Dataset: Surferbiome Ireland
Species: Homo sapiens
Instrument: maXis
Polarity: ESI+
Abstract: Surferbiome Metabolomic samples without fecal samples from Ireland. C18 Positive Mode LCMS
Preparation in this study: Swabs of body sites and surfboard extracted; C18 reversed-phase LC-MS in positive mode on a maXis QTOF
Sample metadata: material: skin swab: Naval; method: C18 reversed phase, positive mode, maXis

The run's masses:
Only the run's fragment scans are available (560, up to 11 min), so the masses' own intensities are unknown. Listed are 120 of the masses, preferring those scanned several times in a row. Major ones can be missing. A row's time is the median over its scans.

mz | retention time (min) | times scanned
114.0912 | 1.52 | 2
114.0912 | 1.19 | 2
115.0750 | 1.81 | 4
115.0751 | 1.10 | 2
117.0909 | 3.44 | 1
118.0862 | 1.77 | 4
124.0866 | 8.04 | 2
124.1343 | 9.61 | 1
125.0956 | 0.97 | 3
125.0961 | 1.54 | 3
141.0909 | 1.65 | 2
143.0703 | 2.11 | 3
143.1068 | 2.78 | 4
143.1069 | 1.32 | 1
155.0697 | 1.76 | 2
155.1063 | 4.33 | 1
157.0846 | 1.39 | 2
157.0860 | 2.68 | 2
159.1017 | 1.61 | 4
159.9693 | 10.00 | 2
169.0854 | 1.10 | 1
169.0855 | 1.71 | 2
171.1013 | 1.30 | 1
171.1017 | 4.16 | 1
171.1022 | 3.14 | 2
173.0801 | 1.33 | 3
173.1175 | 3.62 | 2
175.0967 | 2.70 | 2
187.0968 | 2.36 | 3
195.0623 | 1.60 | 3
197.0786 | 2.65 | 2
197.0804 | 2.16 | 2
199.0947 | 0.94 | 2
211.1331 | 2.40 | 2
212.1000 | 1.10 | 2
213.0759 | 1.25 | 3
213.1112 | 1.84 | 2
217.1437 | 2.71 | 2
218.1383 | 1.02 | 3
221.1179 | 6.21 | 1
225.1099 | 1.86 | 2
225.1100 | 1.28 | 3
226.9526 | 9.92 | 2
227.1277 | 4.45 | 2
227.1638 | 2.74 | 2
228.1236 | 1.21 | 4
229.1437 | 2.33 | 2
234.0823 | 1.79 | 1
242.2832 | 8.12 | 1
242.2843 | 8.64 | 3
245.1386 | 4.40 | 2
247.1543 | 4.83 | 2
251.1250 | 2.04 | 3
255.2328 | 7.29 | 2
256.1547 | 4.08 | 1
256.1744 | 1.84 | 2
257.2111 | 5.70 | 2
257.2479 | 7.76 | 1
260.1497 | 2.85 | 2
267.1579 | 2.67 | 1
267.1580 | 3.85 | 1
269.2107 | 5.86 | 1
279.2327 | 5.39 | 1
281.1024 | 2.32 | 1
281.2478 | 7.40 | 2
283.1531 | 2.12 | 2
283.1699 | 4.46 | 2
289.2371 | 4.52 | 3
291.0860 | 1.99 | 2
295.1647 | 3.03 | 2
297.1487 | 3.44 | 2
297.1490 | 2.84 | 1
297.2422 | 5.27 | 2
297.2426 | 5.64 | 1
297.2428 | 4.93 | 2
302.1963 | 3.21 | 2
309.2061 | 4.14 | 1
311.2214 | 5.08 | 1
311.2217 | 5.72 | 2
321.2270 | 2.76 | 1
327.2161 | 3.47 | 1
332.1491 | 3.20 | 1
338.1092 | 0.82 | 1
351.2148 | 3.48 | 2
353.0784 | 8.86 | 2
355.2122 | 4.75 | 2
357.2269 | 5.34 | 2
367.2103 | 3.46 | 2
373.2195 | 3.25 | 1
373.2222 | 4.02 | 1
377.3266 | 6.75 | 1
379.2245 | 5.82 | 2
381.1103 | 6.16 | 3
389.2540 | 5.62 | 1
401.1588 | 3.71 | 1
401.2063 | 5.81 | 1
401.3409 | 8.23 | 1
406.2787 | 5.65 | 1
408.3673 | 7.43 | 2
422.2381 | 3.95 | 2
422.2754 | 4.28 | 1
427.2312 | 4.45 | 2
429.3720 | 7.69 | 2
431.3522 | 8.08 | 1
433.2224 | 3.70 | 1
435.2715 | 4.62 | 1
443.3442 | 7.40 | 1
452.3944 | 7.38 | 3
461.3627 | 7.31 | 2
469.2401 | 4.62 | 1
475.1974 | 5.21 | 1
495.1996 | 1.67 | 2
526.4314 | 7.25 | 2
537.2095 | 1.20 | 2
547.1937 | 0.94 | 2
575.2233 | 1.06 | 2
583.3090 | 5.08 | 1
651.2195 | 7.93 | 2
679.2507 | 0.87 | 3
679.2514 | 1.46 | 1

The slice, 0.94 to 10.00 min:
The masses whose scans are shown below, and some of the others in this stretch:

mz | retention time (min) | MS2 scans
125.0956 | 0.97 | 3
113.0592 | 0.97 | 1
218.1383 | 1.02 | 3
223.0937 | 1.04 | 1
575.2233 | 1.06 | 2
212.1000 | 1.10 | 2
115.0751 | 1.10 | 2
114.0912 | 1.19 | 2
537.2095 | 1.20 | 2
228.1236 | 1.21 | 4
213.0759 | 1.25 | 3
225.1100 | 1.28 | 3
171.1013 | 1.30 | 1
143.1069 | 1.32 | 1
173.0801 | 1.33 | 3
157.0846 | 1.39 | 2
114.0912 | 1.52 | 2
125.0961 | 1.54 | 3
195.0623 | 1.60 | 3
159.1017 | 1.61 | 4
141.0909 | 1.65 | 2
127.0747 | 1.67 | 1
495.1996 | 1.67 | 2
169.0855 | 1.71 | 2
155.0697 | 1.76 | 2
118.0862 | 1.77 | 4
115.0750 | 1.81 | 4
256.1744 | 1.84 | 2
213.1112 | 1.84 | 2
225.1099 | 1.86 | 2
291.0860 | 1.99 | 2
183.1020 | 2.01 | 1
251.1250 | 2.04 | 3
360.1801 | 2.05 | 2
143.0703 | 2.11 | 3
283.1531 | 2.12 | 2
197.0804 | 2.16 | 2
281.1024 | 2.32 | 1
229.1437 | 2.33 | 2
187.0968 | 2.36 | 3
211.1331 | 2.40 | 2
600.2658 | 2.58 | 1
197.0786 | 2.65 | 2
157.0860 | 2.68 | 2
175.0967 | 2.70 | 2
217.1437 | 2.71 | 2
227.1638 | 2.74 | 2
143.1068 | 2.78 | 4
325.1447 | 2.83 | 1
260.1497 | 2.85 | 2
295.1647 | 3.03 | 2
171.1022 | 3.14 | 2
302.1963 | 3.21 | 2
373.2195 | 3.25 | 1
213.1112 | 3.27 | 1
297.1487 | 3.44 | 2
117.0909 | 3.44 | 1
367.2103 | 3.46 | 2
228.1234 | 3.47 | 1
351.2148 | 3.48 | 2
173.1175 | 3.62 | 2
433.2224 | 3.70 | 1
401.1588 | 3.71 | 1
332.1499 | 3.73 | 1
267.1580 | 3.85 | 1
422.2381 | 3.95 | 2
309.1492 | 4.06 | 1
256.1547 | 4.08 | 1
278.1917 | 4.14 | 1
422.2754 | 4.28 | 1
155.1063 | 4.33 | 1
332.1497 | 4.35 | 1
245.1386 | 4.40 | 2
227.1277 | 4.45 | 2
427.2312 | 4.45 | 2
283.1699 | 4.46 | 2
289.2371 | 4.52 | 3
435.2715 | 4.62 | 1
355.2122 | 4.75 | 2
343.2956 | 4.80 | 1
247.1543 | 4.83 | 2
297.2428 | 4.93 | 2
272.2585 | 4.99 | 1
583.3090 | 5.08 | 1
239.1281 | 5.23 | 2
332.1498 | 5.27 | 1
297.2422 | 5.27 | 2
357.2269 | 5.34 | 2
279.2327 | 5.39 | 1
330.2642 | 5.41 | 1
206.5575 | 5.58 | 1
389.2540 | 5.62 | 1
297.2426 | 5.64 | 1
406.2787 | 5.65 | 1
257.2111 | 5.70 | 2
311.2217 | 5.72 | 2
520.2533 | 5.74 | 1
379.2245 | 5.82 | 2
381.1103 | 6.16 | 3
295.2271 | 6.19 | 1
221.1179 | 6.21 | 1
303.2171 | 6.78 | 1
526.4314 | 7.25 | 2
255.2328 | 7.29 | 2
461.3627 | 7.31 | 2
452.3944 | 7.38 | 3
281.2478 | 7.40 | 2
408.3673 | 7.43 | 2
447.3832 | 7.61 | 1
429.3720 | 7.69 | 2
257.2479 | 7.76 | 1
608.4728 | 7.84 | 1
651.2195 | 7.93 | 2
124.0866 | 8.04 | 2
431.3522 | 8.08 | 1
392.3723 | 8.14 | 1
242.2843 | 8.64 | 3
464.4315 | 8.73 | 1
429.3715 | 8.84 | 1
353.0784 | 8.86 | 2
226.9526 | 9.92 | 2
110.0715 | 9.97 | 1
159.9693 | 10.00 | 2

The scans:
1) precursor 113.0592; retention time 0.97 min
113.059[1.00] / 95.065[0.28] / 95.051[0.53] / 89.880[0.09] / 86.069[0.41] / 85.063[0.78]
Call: Ion formula C6H9O2+; adduct and structure open. A better scan would help confirm this.

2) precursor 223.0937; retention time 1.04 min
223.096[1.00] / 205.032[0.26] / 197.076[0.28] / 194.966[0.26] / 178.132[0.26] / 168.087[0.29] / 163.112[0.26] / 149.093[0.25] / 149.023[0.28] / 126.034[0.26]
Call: Precursor loses C2H2O3 to 149.093. No confident formula. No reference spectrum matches.

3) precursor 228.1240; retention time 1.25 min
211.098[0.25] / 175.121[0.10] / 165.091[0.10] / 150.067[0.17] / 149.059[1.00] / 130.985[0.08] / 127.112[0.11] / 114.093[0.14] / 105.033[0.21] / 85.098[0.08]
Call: Ion formula C11H18NO4+; adduct and structure open.
Peak assignments:
105.033 = C7H5O+
127.112 = C8H15O+
149.059 = C9H9O2+
150.067 = C9H10O2+•
165.091 = C10H13O2+ (CH5NO2 lost)
Chance of each structure for C11H14O4 [M+NH4]+:
2-(2-Hydroxyethoxy)ethyl benzoate, O=C(OCCOCCO)c1ccccc1 (15%)
3-(1,4-dioxaspiro[4.5]dec-7-en-7-yl)prop-2-enoic acid, O=C(O)C=CC1=CCCC2(C1)OCCO2 (3%)
not listed (82%)

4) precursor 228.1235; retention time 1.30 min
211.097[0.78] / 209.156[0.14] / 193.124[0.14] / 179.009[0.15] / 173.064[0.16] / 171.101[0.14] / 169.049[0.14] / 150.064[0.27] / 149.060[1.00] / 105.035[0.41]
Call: Ion formula C11H18NO4+; adduct and structure open.
Peak assignments:
149.060 = C9H9O2+
169.049 = C8H9O4+ (C3H9N lost)
171.101 = C9H15O3+ (C2H3NO lost)
211.097 = C11H15O4+ (NH3 lost)

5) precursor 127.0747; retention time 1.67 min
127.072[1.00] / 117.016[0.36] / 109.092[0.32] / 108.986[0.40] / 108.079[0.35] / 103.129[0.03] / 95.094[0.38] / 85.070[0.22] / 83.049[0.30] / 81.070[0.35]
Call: Precursor loses CH2O2 to 81.070. Low-mass fragments fit 81.070 C6H9+. No confident formula. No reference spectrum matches.

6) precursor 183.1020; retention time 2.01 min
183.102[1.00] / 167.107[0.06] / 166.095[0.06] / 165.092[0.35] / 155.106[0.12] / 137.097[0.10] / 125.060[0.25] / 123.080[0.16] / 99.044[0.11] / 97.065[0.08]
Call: Ion formula C10H15O3+; adduct and structure open.
Peak assignments:
97.065 = C6H9O+ (C4H6O2 lost)
99.044 = C5H7O2+ (C5H8O lost)
123.080 = C8H11O+ (C2H4O2 lost)
125.060 = C7H9O2+ (C3H6O lost)
137.097 = C9H13O+ (CH2O2 lost)
155.106 = C9H15O2+ (CO lost)
165.092 = C10H13O2+ (H2O lost)
183.102 = C10H15O3+ (precursor)

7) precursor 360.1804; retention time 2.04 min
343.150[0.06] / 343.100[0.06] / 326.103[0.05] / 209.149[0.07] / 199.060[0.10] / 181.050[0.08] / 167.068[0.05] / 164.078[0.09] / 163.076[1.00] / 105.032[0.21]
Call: Ion formula C20H26NO5+; adduct and structure open.
Peak assignments:
163.076 = C10H11O2+
181.050 = C9H9O4+
199.060 = C9H11O5+

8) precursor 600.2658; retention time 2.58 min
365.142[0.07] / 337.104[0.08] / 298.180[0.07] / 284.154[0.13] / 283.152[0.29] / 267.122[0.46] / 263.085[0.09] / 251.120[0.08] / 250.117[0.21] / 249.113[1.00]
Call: [M+NH4]+ of C28H38O13; a weak lead is Lyoniresinol 9'-glucoside, COc1cc(C2c3c(cc(OC)c(O)c3OC)CC(CO)C2COC2OC(CO)C(O)C(O)C2O)cc(OC)c1O or something close to it.
Peak assignments:
249.113 = C14H17O4+
263.085 = C21H11+
267.122 = C14H19O5+
298.180 = C19H24NO2+

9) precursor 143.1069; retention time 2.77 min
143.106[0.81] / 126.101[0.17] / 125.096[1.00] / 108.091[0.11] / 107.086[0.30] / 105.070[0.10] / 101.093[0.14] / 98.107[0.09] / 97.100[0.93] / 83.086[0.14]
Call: Likely formula C8H14O2 ([M+H]+, ion C8H15O2+). Class: Lactones.
Peak assignments:
83.086 = C6H11+ (C2H4O2 lost)
97.100 = C7H13+ (CH2O2 lost)
107.086 = C8H11+ (2 H2O lost)
125.096 = C8H13O+ (H2O lost)
143.106 = C8H15O2+ (precursor)
Chance of each structure for C8H14O2 [M+H]+:
CCCC1CCCC(=O)O1 (21%)
gamma-Octanolactone, CCCCC1CCC(=O)O1 (12%)
not listed (67%)

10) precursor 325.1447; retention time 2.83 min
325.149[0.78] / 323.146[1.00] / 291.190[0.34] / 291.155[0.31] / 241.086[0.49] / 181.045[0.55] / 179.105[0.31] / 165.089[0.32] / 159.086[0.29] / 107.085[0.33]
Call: Precursor loses H2S to 291.155. Low-mass fragments fit 107.085 C8H11+. No confident formula. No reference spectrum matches.

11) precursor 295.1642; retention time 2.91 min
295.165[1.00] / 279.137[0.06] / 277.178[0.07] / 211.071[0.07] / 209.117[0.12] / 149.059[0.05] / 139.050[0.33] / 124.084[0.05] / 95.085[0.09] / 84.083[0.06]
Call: Best ion formula, uncertain: C15H23N2O4+. A better scan would help confirm this.

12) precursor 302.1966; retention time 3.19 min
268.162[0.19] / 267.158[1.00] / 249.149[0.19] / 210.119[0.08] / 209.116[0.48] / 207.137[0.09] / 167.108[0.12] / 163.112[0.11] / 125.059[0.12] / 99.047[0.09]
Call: Likely formula C15H24O5 ([M+NH4]+, ion C15H28NO5+).
Peak assignments:
125.059 = C7H9O2+
163.112 = C11H15O+
167.108 = C10H15O2+
207.137 = C13H19O2+
209.116 = C12H17O3+
249.149 = C15H21O3+ (2 H2O + NH3 lost)
267.158 = C15H23O4+ (H2O + NH3 lost)

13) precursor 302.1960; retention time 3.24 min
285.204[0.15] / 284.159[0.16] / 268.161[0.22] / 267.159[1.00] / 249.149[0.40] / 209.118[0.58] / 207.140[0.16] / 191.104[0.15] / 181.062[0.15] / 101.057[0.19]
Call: Ion formula C15H28NO5+; adduct and structure open.
Peak assignments:
209.118 = C12H17O3+
249.149 = C15H21O3+ (2 H2O + NH3 lost)
267.159 = C15H23O4+ (H2O + NH3 lost)

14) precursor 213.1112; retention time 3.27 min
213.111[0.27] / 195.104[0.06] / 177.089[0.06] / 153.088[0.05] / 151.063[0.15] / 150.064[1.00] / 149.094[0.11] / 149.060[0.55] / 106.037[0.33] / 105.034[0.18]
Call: Best ion formula, uncertain: C11H17O4+. A better scan would help confirm this. Much of the strong signal is not assigned to this ion.

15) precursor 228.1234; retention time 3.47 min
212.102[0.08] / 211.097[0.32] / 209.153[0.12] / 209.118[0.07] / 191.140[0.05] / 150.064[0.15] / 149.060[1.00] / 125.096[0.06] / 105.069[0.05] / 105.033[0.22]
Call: Likely formula C11H14O4 ([M+NH4]+, ion C11H18NO4+).
Peak assignments:
105.033 = C7H5O+
105.069 = C8H9+
125.096 = C8H13O+
149.060 = C9H9O2+
211.097 = C11H15O4+ (NH3 lost)
Chance of each structure for C11H14O4 [M+NH4]+:
2-(2-Hydroxyethoxy)ethyl benzoate, O=C(OCCOCCO)c1ccccc1 (52%)
not listed (48%)

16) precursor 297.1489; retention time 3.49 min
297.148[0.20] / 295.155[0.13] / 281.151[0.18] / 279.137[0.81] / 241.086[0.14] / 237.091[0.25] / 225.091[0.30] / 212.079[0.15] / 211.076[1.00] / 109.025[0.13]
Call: Ion formula C19H21O3+; adduct and structure open.
Peak assignments:
211.076 = C14H11O2+ (C5H10O lost)
225.091 = C15H13O2+ (C4H8O lost)
237.091 = C16H13O2+ (C3H8O lost)
241.086 = C15H13O3+ (C4H8 lost)
279.137 = C19H19O2+ (H2O lost)
297.148 = C19H21O3+ (precursor)

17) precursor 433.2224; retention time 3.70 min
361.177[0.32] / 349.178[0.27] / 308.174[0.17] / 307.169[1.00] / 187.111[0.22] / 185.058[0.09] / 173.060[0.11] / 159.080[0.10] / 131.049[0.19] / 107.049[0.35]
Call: Likely formula C24H32O7 ([M+H]+, ion C24H33O7+).
Peak assignments:
107.049 = C7H7O+
131.049 = C9H7O+
159.080 = C11H11O+
173.060 = C11H9O2+
187.111 = C13H15O+
307.169 = C21H23O2+
349.178 = C23H25O3+

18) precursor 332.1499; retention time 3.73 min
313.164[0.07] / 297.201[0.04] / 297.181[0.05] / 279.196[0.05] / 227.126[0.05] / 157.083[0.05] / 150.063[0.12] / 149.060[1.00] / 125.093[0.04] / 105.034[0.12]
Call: Ion formula C18H22NO5+; adduct and structure open.
Peak assignments:
105.034 = C7H5O+
149.060 = C9H9O2+

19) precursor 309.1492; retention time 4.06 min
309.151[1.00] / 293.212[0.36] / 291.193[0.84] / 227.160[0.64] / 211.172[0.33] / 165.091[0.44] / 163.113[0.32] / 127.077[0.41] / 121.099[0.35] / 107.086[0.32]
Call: Precursor loses H3PO4 to 211.172. Low-mass fragments fit 107.086 C8H11+. No confident formula. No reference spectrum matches.

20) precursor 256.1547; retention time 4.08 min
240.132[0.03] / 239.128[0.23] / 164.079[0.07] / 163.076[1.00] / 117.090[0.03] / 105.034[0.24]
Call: Ion formula C13H22NO4+; adduct and structure open. Class: Benzene and substituted derivatives.
Peak assignments:
105.034 = C7H5O+
163.076 = C10H11O2+
239.128 = C13H19O4+ (NH3 lost)

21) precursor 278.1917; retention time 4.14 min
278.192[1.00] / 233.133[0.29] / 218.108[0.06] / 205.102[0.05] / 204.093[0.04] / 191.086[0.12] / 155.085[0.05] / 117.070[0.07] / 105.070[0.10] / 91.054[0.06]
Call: Ion formula C20H24N+; adduct and structure open. Class: Dibenzocycloheptenes.
Peak assignments:
91.054 = C7H7+
105.070 = C8H9+
117.070 = C9H9+
155.085 = C12H11+
191.086 = C15H11+ (C5H13N lost)
204.093 = C16H12+•
205.102 = C16H13+ (C4H11N lost)
218.108 = C17H14+•
233.133 = C18H17+ (C2H7N lost)
278.192 = C20H24N+ (precursor)

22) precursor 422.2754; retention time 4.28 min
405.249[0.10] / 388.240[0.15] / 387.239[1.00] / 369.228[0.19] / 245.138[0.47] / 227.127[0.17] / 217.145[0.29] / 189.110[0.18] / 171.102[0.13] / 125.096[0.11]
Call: Ion formula C20H40NO8+; adduct and structure open. Class: Fatty Acyls.
Peak assignments:
125.096 = C8H13O+
171.102 = C9H15O3+
217.145 = C14H19NO+•
227.127 = C12H19O4+
245.138 = C12H21O5+
369.228 = C20H33O6+ (2 H2O + NH3 lost)
387.239 = C20H35O7+ (H2O + NH3 lost)
405.249 = C20H37O8+ (NH3 lost)

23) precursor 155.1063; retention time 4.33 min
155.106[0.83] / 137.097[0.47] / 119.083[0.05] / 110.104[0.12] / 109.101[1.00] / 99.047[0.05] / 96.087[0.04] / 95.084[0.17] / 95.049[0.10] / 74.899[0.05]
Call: Likely formula C9H14O2 ([M+H]+, ion C9H15O2+). A better scan would help confirm this.
Peak assignments:
95.049 = C6H7O+ (C3H8O lost)
109.101 = C8H13+ (CH2O2 lost)
137.097 = C9H13O+ (H2O lost)
155.106 = C9H15O2+ (precursor)
Chance of each structure for C9H14O2 [M+H]+:
4-methyl-2-propan-2-yl-2,3-dihydropyran-6-one, CC1=CC(=O)OC(C(C)C)C1 (34%)
2-nonen-4-olide, CCCCCC1C=CC(=O)O1 (14%)
2-butan-2-yl-2,3-dihydropyran-6-one, CCC(C)C1CC=CC(=O)O1 (3%)
2-butyl-3-methyl-2H-furan-5-one, CCCCC1OC(=O)C=C1C (3%)
2-(3-methylcyclohexen-1-yl)acetic acid, CC1C=C(CC(=O)O)CCC1 (3%)
not listed (43%)

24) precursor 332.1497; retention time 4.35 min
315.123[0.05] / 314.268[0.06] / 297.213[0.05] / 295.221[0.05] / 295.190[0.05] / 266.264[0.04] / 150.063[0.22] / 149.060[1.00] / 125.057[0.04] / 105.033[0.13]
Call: Ion formula C18H22NO5+; adduct and structure open.
Peak assignments:
105.033 = C7H5O+
149.060 = C9H9O2+
315.123 = C18H19O5+ (NH3 lost)

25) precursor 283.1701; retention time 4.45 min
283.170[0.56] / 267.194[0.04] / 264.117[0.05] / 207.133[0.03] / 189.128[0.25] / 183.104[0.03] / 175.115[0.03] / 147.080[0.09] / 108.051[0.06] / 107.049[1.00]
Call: Best ion formula, uncertain: C19H23O2+. A better scan would help confirm this.
Peak assignments:
107.049 = C7H7O+
147.080 = C10H11O+
189.128 = C13H17O+ (C6H6O lost)
283.170 = C19H23O2+ (precursor)

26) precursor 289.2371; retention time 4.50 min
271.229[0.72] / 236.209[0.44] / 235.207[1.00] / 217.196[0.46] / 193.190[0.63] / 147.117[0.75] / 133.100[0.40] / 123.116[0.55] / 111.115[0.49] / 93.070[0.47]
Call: Best ion formula, uncertain: C16H33O4+. Much of the strong signal is not assigned to this ion.

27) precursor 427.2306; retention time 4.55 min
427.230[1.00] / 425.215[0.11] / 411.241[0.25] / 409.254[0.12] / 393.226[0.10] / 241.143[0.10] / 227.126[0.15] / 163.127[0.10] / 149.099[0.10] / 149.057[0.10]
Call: No confident formula. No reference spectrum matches.

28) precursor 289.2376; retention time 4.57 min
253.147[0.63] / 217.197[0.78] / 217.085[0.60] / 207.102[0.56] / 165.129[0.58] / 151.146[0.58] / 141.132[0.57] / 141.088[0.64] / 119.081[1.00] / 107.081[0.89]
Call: Best ion formula, uncertain: C16H33O4+. A better scan would help confirm this. Much of the strong signal is not assigned to this ion.

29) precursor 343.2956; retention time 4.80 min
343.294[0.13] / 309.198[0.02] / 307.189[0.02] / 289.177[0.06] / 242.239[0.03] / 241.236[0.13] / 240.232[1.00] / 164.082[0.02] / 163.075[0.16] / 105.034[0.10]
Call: Ion formula C19H39N2O3+; adduct and structure open. Class: Carboxylic acids and derivatives.
Peak assignments:
105.034 = C7H5O+
163.075 = C10H11O2+
240.232 = C15H30NO+
343.294 = C19H39N2O3+ (precursor)

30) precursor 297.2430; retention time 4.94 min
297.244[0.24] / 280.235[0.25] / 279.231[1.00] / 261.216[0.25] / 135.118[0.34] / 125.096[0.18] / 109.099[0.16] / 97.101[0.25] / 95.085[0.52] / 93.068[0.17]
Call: Ion formula C18H33O3+; adduct and structure open.
Peak assignments:
95.085 = C7H11+
97.101 = C7H13+
125.096 = C8H13O+
135.118 = C10H15+
279.231 = C18H31O2+ (H2O lost)
297.244 = C18H33O3+ (precursor)

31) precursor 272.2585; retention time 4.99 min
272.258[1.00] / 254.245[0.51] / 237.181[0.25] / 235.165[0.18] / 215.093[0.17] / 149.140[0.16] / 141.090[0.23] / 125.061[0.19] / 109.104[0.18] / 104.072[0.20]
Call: Best ion formula, uncertain: C16H34NO2+. Much of the strong signal is not assigned to this ion.

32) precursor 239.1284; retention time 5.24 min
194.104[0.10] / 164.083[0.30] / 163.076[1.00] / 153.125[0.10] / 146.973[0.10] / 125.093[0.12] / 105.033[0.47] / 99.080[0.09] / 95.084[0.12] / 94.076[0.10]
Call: Likely formula C13H18O4 ([M+H]+, ion C13H19O4+). Class: Benzene and substituted derivatives.
Peak assignments:
99.080 = C6H11O+
105.033 = C7H5O+
163.076 = C10H11O2+ (C3H8O2 lost)
164.083 = C10H12O2+•
Chance of each structure for C13H18O4 [M+H]+:
1-(2-hydroxypropoxy)propan-2-yl benzoate, CC(O)COCC(C)OC(=O)c1ccccc1 (38%)
1-(1-hydroxypropan-2-yloxy)propan-2-yl benzoate, CC(CO)OCC(C)OC(=O)c1ccccc1 (9%)
not listed (53%)

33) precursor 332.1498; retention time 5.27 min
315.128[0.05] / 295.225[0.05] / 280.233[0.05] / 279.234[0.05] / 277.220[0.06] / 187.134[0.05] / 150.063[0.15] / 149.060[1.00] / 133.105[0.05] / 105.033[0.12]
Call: Ion formula C18H22NO5+; adduct and structure open.
Peak assignments:
105.033 = C7H5O+
149.060 = C9H9O2+

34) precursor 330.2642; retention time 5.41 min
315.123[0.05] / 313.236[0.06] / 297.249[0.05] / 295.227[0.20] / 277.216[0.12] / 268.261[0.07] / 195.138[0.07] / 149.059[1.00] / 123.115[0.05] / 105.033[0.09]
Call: Ion formula C18H36NO4+; adduct and structure open. A better scan would help confirm this.

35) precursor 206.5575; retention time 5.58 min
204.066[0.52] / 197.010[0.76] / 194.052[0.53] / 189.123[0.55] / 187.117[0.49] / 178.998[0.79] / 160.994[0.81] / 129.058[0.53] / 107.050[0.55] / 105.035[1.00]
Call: No confident formula. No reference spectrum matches.

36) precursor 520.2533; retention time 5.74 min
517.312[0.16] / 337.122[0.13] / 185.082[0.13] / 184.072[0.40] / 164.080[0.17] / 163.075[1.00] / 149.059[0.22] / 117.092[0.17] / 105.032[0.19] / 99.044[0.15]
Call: Low-mass fragments fit 117.092 C6H13O2+, 99.044 C5H7O2+. No confident formula. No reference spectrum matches.

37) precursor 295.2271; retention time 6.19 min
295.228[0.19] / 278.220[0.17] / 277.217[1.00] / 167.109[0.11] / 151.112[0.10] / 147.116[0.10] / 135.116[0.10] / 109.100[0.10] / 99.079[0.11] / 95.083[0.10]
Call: Ion formula C18H31O3+; adduct and structure open.
Peak assignments:
135.116 = C10H15+
147.116 = C11H15+
151.112 = C10H15O+
277.217 = C18H29O2+ (H2O lost)
295.228 = C18H31O3+ (precursor)

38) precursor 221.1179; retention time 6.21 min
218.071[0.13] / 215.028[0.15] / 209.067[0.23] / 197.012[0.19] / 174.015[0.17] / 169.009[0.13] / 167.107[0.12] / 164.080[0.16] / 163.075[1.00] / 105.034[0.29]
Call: Ion formula C13H17O3+; adduct and structure open. Much of the strong signal is not assigned to this ion.

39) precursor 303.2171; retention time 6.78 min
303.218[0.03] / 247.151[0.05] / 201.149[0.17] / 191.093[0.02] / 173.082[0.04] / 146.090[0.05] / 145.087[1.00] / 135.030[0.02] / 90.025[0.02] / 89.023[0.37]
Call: Likely formula C16H30O5 ([M+H]+, ion C16H31O5+). Class: Fatty Acyls.
Peak assignments:
89.023 = C3H5O3+
145.087 = C7H13O3+
173.082 = C8H13O4+
201.149 = C11H21O3+
303.218 = C16H31O5+ (precursor)
Chance of each structure for C16H30O5 [M+H]+:
dibutyl 2-butoxybutanedioate, CCCCOC(=O)CC(OCCCC)C(=O)OCCCC (50%)
bis(2-methylpropyl) 2-(2-methylpropoxy)butanedioate, CC(C)COC(=O)CC(OCC(C)C)C(=O)OCC(C)C (15%)
not listed (35%)

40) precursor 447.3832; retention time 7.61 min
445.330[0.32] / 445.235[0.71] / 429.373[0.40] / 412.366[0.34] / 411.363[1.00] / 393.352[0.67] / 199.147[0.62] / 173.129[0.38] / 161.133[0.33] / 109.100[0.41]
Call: Ion formula C29H51O3+; adduct and structure open. Much of the strong signal is not assigned to this ion.

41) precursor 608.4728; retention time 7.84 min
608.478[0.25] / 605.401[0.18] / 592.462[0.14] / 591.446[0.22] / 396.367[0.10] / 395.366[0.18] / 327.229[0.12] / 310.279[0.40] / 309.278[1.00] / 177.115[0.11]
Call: Precursor loses NH3 to 591.446. No confident formula. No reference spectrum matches.

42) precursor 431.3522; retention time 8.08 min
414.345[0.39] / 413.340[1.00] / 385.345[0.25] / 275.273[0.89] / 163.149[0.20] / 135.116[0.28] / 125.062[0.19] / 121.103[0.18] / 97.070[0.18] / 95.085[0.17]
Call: Ion formula C28H47O3+; adduct and structure open.
Peak assignments:
95.085 = C7H11+
135.116 = C10H15+
163.149 = C12H19+
275.273 = C20H35+
385.345 = C27H45O+ (CH2O2 lost)
413.340 = C28H45O2+ (H2O lost)

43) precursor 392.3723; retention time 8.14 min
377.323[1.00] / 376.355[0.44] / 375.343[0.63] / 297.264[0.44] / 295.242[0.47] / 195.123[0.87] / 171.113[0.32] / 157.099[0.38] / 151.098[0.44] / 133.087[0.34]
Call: Best ion formula, uncertain: C22H50NO4+. A better scan would help confirm this. Much of the strong signal is not assigned to this ion.

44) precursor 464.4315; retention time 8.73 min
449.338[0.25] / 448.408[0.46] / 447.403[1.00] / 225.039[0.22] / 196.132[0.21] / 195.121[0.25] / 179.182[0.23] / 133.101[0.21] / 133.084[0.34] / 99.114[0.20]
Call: Best ion formula, uncertain: C26H58NO5+. Much of the strong signal is not assigned to this ion.

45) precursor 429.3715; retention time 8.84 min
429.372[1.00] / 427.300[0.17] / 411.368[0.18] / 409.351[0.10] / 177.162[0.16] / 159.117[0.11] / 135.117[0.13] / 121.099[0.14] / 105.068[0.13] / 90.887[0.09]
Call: Best ion formula, uncertain: C29H49O2+. The call may need more than this one scan.

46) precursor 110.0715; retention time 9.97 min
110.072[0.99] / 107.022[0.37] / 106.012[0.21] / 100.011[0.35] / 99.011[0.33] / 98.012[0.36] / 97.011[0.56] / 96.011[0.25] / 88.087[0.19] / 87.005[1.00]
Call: Best ion formula, uncertain: C5H8N3+. Much of the strong signal is not assigned to this ion.

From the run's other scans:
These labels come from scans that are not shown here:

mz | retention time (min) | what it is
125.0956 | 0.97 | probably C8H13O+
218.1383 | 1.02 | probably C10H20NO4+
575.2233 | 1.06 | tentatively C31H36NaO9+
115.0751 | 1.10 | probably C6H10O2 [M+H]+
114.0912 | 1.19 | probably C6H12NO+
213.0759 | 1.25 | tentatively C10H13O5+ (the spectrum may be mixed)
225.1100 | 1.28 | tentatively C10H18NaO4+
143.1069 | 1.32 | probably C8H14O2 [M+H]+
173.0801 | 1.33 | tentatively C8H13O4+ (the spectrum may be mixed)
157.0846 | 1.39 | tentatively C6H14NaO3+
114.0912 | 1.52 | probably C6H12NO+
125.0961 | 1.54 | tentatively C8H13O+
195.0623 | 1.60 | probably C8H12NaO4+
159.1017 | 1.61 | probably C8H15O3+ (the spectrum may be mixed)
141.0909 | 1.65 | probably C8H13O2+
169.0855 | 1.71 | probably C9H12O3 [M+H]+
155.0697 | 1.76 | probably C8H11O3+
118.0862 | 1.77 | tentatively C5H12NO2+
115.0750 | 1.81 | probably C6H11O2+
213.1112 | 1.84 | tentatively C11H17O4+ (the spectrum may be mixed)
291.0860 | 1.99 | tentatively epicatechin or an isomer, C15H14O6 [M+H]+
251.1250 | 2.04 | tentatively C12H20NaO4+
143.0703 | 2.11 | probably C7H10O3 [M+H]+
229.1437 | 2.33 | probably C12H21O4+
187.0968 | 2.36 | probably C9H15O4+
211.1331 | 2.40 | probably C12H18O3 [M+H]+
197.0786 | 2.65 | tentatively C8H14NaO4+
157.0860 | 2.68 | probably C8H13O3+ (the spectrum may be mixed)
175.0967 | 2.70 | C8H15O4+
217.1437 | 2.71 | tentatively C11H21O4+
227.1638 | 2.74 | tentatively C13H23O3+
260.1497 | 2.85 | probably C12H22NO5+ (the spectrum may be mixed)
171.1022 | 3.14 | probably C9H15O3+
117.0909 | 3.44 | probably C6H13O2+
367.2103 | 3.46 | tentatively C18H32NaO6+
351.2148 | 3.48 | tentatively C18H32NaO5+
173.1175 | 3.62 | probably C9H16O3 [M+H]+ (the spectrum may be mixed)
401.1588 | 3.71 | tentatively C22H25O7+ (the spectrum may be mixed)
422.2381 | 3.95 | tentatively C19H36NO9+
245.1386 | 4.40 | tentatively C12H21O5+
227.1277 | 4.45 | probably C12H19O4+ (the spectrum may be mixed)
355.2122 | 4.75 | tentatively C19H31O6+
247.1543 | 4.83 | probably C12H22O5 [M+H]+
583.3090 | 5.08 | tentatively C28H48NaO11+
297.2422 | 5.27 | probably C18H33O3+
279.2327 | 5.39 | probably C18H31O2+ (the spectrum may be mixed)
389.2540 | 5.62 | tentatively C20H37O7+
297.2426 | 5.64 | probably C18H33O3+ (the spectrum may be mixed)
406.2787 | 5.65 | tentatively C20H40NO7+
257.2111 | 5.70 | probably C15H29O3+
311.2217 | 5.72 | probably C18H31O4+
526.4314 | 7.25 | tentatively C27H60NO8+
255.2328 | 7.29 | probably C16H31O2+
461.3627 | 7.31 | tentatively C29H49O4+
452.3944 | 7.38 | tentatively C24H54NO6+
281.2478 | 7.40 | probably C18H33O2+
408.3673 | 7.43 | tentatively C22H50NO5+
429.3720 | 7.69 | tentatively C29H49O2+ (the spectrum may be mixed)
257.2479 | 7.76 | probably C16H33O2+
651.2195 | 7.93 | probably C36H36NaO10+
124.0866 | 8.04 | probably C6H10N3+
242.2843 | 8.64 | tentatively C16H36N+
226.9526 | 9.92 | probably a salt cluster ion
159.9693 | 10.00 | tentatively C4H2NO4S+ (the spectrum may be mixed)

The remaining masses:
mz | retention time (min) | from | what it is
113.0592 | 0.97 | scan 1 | probably C6H9O2+
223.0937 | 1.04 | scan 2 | no label
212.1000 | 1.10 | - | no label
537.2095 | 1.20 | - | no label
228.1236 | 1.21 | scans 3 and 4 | C11H18NO4+
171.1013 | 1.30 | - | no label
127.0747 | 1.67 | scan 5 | no label
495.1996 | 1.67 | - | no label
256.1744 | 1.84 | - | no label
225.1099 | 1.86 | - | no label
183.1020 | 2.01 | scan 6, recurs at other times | C10H15O3+ (perhaps background, or a peak's tail)
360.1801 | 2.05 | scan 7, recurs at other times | C20H26NO5+ (perhaps background, or a peak's tail)
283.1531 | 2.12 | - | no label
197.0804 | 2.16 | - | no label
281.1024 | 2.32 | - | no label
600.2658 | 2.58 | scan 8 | tentatively Lyoniresinol 9'-glucoside or an isomer, C28H38O13 [M+NH4]+
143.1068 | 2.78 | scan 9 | probably C8H14O2 [M+H]+
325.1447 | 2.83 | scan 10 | no label
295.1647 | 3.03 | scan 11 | tentatively C15H23N2O4+
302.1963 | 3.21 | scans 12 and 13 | probably C15H24O5 [M+NH4]+
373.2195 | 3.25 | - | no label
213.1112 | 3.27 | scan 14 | tentatively C11H17O4+ (the spectrum may be mixed)
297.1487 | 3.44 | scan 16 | C19H21O3+
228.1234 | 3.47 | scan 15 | probably C11H14O4 [M+NH4]+
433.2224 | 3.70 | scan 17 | probably C24H32O7 [M+H]+
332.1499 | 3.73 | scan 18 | C18H22NO5+
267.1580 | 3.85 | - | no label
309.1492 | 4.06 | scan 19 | no label
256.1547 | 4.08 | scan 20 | C13H22NO4+
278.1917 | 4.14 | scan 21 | C20H24N+
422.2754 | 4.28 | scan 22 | C20H40NO8+
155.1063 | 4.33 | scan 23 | probably C9H14O2 [M+H]+
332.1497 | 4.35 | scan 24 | C18H22NO5+
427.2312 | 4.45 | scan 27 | no label
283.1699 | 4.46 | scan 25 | tentatively C19H23O2+
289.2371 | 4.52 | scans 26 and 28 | tentatively C16H33O4+ (the spectrum may be mixed)
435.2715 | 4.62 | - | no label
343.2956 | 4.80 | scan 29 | C19H39N2O3+
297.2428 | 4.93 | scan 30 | C18H33O3+
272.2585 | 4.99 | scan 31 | tentatively C16H34NO2+ (the spectrum may be mixed)
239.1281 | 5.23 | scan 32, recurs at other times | probably C13H18O4 [M+H]+ (perhaps background, or a peak's tail)
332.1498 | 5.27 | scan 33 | C18H22NO5+
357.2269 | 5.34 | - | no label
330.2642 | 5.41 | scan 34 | probably C18H36NO4+
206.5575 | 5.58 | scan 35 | no label
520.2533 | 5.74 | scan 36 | no label
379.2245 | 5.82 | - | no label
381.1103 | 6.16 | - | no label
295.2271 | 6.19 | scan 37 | C18H31O3+
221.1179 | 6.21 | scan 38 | probably C13H17O3+ (the spectrum may be mixed)
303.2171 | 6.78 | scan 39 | probably C16H30O5 [M+H]+
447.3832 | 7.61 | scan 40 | probably C29H51O3+ (the spectrum may be mixed)
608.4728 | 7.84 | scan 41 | no label
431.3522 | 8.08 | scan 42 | C28H47O3+
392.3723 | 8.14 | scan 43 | tentatively C22H50NO4+ (the spectrum may be mixed)
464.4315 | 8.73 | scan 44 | tentatively C26H58NO5+ (the spectrum may be mixed)
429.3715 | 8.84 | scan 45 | tentatively C29H49O2+
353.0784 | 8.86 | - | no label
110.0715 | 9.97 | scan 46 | tentatively C5H8N3+ (the spectrum may be mixed)